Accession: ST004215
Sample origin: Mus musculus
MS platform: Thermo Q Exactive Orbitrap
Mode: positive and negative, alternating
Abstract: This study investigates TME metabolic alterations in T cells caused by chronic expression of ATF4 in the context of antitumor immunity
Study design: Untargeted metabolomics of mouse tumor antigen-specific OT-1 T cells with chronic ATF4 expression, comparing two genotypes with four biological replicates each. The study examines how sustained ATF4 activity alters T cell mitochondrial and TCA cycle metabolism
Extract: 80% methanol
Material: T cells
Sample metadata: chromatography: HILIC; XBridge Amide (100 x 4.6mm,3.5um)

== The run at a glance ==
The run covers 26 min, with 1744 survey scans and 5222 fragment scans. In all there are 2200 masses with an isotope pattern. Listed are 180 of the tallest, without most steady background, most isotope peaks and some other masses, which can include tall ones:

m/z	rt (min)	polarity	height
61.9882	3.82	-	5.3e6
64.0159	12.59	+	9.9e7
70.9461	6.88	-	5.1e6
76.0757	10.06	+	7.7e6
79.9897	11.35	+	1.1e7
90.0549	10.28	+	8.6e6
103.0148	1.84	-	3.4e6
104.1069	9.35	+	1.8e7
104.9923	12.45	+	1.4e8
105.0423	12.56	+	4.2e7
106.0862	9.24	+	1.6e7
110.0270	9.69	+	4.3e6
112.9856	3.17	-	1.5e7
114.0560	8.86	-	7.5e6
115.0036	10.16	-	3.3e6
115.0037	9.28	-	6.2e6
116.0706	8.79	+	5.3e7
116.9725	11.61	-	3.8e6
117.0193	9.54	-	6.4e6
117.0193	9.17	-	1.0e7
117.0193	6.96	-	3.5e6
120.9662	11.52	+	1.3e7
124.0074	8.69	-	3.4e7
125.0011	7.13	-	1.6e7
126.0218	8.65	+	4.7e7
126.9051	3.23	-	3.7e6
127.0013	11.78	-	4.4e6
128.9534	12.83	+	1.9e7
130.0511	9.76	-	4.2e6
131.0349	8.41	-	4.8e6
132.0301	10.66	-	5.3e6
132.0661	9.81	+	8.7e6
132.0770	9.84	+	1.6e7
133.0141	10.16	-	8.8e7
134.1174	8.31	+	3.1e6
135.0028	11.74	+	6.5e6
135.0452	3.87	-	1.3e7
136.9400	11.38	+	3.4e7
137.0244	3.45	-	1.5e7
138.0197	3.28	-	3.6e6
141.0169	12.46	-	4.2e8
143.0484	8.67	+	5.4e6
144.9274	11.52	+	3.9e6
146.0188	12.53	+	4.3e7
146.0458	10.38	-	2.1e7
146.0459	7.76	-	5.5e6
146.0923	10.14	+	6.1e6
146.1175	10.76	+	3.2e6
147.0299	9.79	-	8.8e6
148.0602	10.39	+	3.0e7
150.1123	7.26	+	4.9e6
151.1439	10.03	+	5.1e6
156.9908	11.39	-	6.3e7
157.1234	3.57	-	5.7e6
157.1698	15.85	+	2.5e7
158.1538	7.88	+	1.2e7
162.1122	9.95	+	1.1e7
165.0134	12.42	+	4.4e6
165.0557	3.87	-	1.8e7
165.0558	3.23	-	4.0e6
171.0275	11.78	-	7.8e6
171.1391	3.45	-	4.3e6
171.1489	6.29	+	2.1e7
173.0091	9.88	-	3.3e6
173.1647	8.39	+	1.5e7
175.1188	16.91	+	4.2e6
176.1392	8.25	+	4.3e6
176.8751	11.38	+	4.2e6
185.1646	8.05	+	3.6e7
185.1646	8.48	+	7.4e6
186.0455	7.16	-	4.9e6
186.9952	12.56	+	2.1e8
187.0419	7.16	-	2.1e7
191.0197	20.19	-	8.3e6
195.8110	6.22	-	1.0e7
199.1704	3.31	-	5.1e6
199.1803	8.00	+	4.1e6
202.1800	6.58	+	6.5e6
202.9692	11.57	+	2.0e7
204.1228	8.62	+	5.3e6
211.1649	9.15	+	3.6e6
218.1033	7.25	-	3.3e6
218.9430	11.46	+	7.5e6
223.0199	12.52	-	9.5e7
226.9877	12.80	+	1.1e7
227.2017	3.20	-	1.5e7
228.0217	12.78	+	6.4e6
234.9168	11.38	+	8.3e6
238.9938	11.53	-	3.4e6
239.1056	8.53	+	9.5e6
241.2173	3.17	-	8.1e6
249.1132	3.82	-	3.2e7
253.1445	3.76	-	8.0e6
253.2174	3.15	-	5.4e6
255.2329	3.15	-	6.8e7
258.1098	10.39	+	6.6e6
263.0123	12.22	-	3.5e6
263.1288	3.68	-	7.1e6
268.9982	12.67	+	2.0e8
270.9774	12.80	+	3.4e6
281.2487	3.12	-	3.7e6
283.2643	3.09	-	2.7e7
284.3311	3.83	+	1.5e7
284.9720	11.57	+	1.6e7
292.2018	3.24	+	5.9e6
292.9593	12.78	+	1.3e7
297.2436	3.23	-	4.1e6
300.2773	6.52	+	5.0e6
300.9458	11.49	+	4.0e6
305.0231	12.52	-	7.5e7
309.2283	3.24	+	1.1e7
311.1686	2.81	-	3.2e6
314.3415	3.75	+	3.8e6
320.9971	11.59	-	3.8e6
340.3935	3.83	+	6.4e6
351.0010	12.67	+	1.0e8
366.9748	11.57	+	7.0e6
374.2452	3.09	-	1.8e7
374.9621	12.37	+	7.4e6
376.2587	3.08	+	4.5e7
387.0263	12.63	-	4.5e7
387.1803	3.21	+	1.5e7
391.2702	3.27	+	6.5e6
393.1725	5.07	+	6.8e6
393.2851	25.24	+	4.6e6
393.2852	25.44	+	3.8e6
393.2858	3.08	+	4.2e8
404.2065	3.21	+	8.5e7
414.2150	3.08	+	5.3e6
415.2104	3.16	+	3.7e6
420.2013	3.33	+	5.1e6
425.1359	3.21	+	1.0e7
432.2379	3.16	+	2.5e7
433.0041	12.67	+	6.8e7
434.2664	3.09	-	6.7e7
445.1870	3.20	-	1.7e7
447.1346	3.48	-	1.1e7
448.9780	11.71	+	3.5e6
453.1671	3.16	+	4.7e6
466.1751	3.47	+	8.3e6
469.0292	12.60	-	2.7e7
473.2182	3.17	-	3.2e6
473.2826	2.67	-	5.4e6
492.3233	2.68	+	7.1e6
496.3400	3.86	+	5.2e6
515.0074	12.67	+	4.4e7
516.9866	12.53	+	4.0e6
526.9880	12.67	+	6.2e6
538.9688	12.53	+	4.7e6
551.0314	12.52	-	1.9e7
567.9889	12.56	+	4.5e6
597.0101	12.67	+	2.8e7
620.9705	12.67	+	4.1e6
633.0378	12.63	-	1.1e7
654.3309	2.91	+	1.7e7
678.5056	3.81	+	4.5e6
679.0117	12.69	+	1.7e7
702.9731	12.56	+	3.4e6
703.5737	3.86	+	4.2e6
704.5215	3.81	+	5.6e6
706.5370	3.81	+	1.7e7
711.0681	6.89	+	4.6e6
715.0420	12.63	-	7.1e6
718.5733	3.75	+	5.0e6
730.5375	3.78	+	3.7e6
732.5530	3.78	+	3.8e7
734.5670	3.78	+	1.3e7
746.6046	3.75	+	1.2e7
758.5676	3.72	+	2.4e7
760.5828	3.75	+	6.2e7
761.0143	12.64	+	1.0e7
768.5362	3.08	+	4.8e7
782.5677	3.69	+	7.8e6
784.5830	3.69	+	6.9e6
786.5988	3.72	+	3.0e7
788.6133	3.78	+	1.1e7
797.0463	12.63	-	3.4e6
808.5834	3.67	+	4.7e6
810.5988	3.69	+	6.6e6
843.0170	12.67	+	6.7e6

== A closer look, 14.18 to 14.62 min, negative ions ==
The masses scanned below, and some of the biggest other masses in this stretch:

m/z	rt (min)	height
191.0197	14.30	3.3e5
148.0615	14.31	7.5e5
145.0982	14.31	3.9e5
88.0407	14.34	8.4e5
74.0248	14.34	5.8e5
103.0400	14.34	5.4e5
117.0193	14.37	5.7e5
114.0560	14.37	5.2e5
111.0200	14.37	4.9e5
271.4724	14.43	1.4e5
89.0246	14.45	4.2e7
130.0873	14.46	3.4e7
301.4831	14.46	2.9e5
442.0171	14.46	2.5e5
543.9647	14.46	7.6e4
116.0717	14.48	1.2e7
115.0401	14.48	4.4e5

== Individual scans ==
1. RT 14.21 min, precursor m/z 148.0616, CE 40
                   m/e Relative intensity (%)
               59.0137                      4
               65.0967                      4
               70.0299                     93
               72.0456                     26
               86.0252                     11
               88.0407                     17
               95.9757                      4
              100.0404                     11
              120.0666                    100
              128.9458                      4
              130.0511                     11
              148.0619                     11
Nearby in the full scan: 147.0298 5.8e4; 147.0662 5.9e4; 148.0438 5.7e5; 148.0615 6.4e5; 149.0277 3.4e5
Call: Composition C5H10NO4-; not identified further. Confidence 1.00.
Peaks:
148.0619: precursor
130.0511: C5H8NO3- loss of H2O
120.0666: C4H10NO3- loss of CO
100.0404: C4H6NO2- loss of CH4O2
88.0407: C3H6NO2- loss of C2H4O2
86.0252: C3H4NO2- loss of C2H6O2
72.0456: C3H6NO- loss of C2H4O3
70.0299: C3H4NO- loss of C2H6O3
59.0137: C2H3O2- loss of C3H7NO2

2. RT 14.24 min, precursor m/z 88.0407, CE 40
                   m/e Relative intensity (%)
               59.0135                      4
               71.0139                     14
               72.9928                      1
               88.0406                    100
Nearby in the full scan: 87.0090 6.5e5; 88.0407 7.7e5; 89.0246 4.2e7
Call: Likely formula C3H7NO2 ([M-H]-, ion C3H6NO2-). Confidence 0.79.
Peaks:
88.0406: precursor
71.0139: C3H3O2- loss of NH3
59.0135: C2H3O2- loss of CH3N
Chance of each structure for C3H7NO2 [M-H]-:
Alanine, CC(N)C(=O)O (0.27)
beta-Alanine, NCCC(=O)O (0.07)
none of these (0.66)

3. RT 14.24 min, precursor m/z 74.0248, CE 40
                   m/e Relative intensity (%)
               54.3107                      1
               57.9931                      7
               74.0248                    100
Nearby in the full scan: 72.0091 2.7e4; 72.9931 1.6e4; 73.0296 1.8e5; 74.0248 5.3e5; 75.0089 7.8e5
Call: Likely formula C2H5NO2 ([M-H]-, ion C2H4NO2-). A better scan would help confirm this. Confidence 0.73.
Peaks:
74.0248: precursor
57.9931: CNO2- loss of CH4
Chance of each structure for C2H5NO2 [M-H]-:
Acetohydroxamic acid, CC(=O)NO (0.39)
1-(hydroxyamino)ethenol, C=C(O)NO (0.03)
Glycine, NCC(=O)O (0.03)
none of these (0.55)

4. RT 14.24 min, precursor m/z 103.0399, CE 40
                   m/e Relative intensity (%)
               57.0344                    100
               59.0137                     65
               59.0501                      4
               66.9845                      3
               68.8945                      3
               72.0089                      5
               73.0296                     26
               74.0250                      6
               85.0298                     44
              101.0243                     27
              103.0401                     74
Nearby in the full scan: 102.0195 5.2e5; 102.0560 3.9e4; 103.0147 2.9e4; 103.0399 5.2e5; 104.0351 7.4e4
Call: Composition C4H7O3-; not identified further. Confidence 1.00.
Peaks:
103.0401: precursor
85.0298: C4H5O2- loss of H2O
73.0296: C3H5O2- loss of CH2O
59.0501: C3H7O- loss of CO2
59.0137: C2H3O2- loss of C2H4O
57.0344: C3H5O- loss of CH2O2

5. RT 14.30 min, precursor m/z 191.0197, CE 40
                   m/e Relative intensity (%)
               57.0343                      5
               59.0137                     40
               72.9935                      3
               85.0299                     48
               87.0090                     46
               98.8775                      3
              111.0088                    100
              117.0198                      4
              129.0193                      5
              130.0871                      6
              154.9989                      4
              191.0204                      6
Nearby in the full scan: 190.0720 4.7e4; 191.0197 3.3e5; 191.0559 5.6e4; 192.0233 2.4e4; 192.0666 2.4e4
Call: C6H8O7, seen as [M-H]-. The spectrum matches Citric acid, O=C(O)CC(O)(CC(=O)O)C(=O)O (MSI level 2).
Peaks:
191.0204: precursor
129.0193: C5H5O4- loss of CH2O3
111.0088: C5H3O3- loss of CH4O4
87.0090: C3H3O3- loss of C3H4O4
85.0299: C4H5O2- loss of C2H2O5
59.0137: C2H3O2- acetate or sugar cross-ring ion
57.0343: C3H5O- loss of C3H2O6

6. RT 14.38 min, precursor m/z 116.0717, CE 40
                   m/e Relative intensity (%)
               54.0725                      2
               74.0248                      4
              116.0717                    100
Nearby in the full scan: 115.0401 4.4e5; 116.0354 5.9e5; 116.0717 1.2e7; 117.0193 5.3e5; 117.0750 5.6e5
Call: Composition C5H10NO2-; not identified further. Confidence 0.99.
Peaks:
116.0717: precursor
74.0248: C2H4NO2- loss of C3H6

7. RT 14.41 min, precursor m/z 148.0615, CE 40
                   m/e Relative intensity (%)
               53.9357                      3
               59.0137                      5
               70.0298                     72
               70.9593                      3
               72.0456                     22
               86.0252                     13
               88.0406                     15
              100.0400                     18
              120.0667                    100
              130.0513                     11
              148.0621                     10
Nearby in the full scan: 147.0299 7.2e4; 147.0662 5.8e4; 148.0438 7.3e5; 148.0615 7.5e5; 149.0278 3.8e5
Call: Composition C5H10NO4-; not identified further. Confidence 1.00.
Peaks:
148.0621: precursor
130.0513: C5H8NO3- loss of H2O
120.0667: C4H10NO3- loss of CO
100.0400: C4H6NO2- loss of CH4O2
88.0406: C3H6NO2- loss of C2H4O2
86.0252: C3H4NO2- loss of C2H6O2
72.0456: C3H6NO- loss of C2H4O3
70.0298: C3H4NO- loss of C2H6O3
59.0137: C2H3O2- loss of C3H7NO2

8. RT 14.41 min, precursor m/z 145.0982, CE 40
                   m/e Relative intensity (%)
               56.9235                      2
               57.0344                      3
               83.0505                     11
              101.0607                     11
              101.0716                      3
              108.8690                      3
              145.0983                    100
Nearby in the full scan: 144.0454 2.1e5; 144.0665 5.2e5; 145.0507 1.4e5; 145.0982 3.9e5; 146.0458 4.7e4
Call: Likely formula C6H14N2O2 ([M-H]-, ion C6H13N2O2-). Confidence 0.97.
Peaks:
145.0983: precursor
101.0716: C4H9N2O- loss of C2H4O
101.0607: C5H9O2- loss of CH4N2
83.0505: C5H7O- loss of CH6N2O
57.0344: C3H5O- loss of C3H8N2O

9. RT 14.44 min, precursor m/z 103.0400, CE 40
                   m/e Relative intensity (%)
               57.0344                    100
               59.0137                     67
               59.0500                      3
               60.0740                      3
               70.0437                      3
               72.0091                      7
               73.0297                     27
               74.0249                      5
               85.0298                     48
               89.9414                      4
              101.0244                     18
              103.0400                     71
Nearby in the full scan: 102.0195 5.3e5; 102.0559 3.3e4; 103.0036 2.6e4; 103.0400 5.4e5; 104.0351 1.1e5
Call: Composition C4H7O3-; not identified further. Confidence 1.00.
Peaks:
103.0400: precursor
85.0298: C4H5O2- loss of H2O
73.0297: C3H5O2- loss of CH2O
59.0137: C2H3O2- loss of C2H4O
57.0344: C3H5O- loss of CH2O2

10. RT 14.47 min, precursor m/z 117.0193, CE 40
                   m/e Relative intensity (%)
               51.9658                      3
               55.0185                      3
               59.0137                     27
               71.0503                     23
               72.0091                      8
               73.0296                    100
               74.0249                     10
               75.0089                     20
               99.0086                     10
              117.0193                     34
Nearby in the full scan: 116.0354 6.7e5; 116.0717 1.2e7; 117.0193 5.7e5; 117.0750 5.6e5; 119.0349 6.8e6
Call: Composition C4H5O4-; not identified further. Confidence 1.00.
Peaks:
117.0193: precursor
99.0086: C4H3O3- loss of H2O
75.0089: C2H3O3- loss of C2H2O
73.0296: C3H5O2- loss of CO2
59.0137: C2H3O2- loss of C2H2O2

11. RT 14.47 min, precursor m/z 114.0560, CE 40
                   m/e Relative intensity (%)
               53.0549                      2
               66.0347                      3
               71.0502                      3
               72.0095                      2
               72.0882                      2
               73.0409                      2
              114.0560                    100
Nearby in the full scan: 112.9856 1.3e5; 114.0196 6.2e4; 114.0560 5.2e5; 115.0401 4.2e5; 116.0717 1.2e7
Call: Composition C5H8NO2-; not identified further. Confidence 0.96.
Peaks:
114.0560: precursor
72.0095: C2H2NO2- loss of C3H6
71.0502: C4H7O- loss of HNCO
66.0347: C4H4N- loss of CH4O2

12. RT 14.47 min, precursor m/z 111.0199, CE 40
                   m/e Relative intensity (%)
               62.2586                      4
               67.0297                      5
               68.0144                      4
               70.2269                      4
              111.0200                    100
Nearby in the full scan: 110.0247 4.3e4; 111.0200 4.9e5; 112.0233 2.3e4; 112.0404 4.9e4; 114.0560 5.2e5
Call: Composition C4H3N2O2-; not identified further. Confidence 1.00.
Peaks:
111.0200: precursor
68.0144: C3H2NO- loss of HNCO
67.0297: C3H3N2- loss of CO2

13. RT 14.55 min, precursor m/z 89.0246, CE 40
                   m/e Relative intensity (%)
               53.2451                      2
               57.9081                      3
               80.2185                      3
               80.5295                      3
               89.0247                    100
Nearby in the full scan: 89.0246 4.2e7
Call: Composition C3H5O3-; not identified further. May be an in-source fragment.

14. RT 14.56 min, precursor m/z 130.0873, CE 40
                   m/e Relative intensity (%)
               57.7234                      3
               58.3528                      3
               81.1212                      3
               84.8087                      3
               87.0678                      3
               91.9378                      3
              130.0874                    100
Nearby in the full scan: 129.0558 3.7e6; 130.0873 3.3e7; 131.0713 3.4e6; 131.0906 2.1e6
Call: Composition C6H12NO2-; not identified further. A better scan would help confirm this.

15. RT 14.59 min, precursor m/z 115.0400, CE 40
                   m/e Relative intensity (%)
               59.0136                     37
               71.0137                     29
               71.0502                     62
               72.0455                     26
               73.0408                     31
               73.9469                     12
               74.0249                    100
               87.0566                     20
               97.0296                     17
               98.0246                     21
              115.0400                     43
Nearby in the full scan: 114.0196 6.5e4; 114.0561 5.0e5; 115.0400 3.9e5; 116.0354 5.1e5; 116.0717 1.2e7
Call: Composition C5H7O3-; not identified further.

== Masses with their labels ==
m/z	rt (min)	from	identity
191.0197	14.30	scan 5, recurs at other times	putatively Citric acid, C6H8O7 [M-H]- (perhaps background, or a peak's tail)
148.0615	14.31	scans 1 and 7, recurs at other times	C5H10NO4- (perhaps background, or a peak's tail)
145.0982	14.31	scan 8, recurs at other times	probably C6H14N2O2 [M-H]- (perhaps background, or a peak's tail)
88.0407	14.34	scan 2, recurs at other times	probably C3H7NO2 [M-H]- (perhaps background, or a peak's tail)
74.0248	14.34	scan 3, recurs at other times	probably C2H5NO2 [M-H]- (perhaps background, or a peak's tail)
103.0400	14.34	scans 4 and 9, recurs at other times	C4H7O3- (perhaps background, or a peak's tail)
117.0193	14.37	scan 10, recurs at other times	C4H5O4- (perhaps background, or a peak's tail)
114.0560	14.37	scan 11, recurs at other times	C5H8NO2- (perhaps background, or a peak's tail)
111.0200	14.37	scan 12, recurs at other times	C4H3N2O2- (perhaps background, or a peak's tail)
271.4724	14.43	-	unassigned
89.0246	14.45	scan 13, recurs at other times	probably C3H5O3- (perhaps background, or a peak's tail)
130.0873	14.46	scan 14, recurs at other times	probably C6H12NO2- (perhaps background, or a peak's tail)
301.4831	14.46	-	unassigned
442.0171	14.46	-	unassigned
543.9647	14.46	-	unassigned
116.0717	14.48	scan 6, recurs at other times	C5H10NO2- (perhaps background, or a peak's tail)
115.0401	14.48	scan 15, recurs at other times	probably C5H7O3- (perhaps background, or a peak's tail)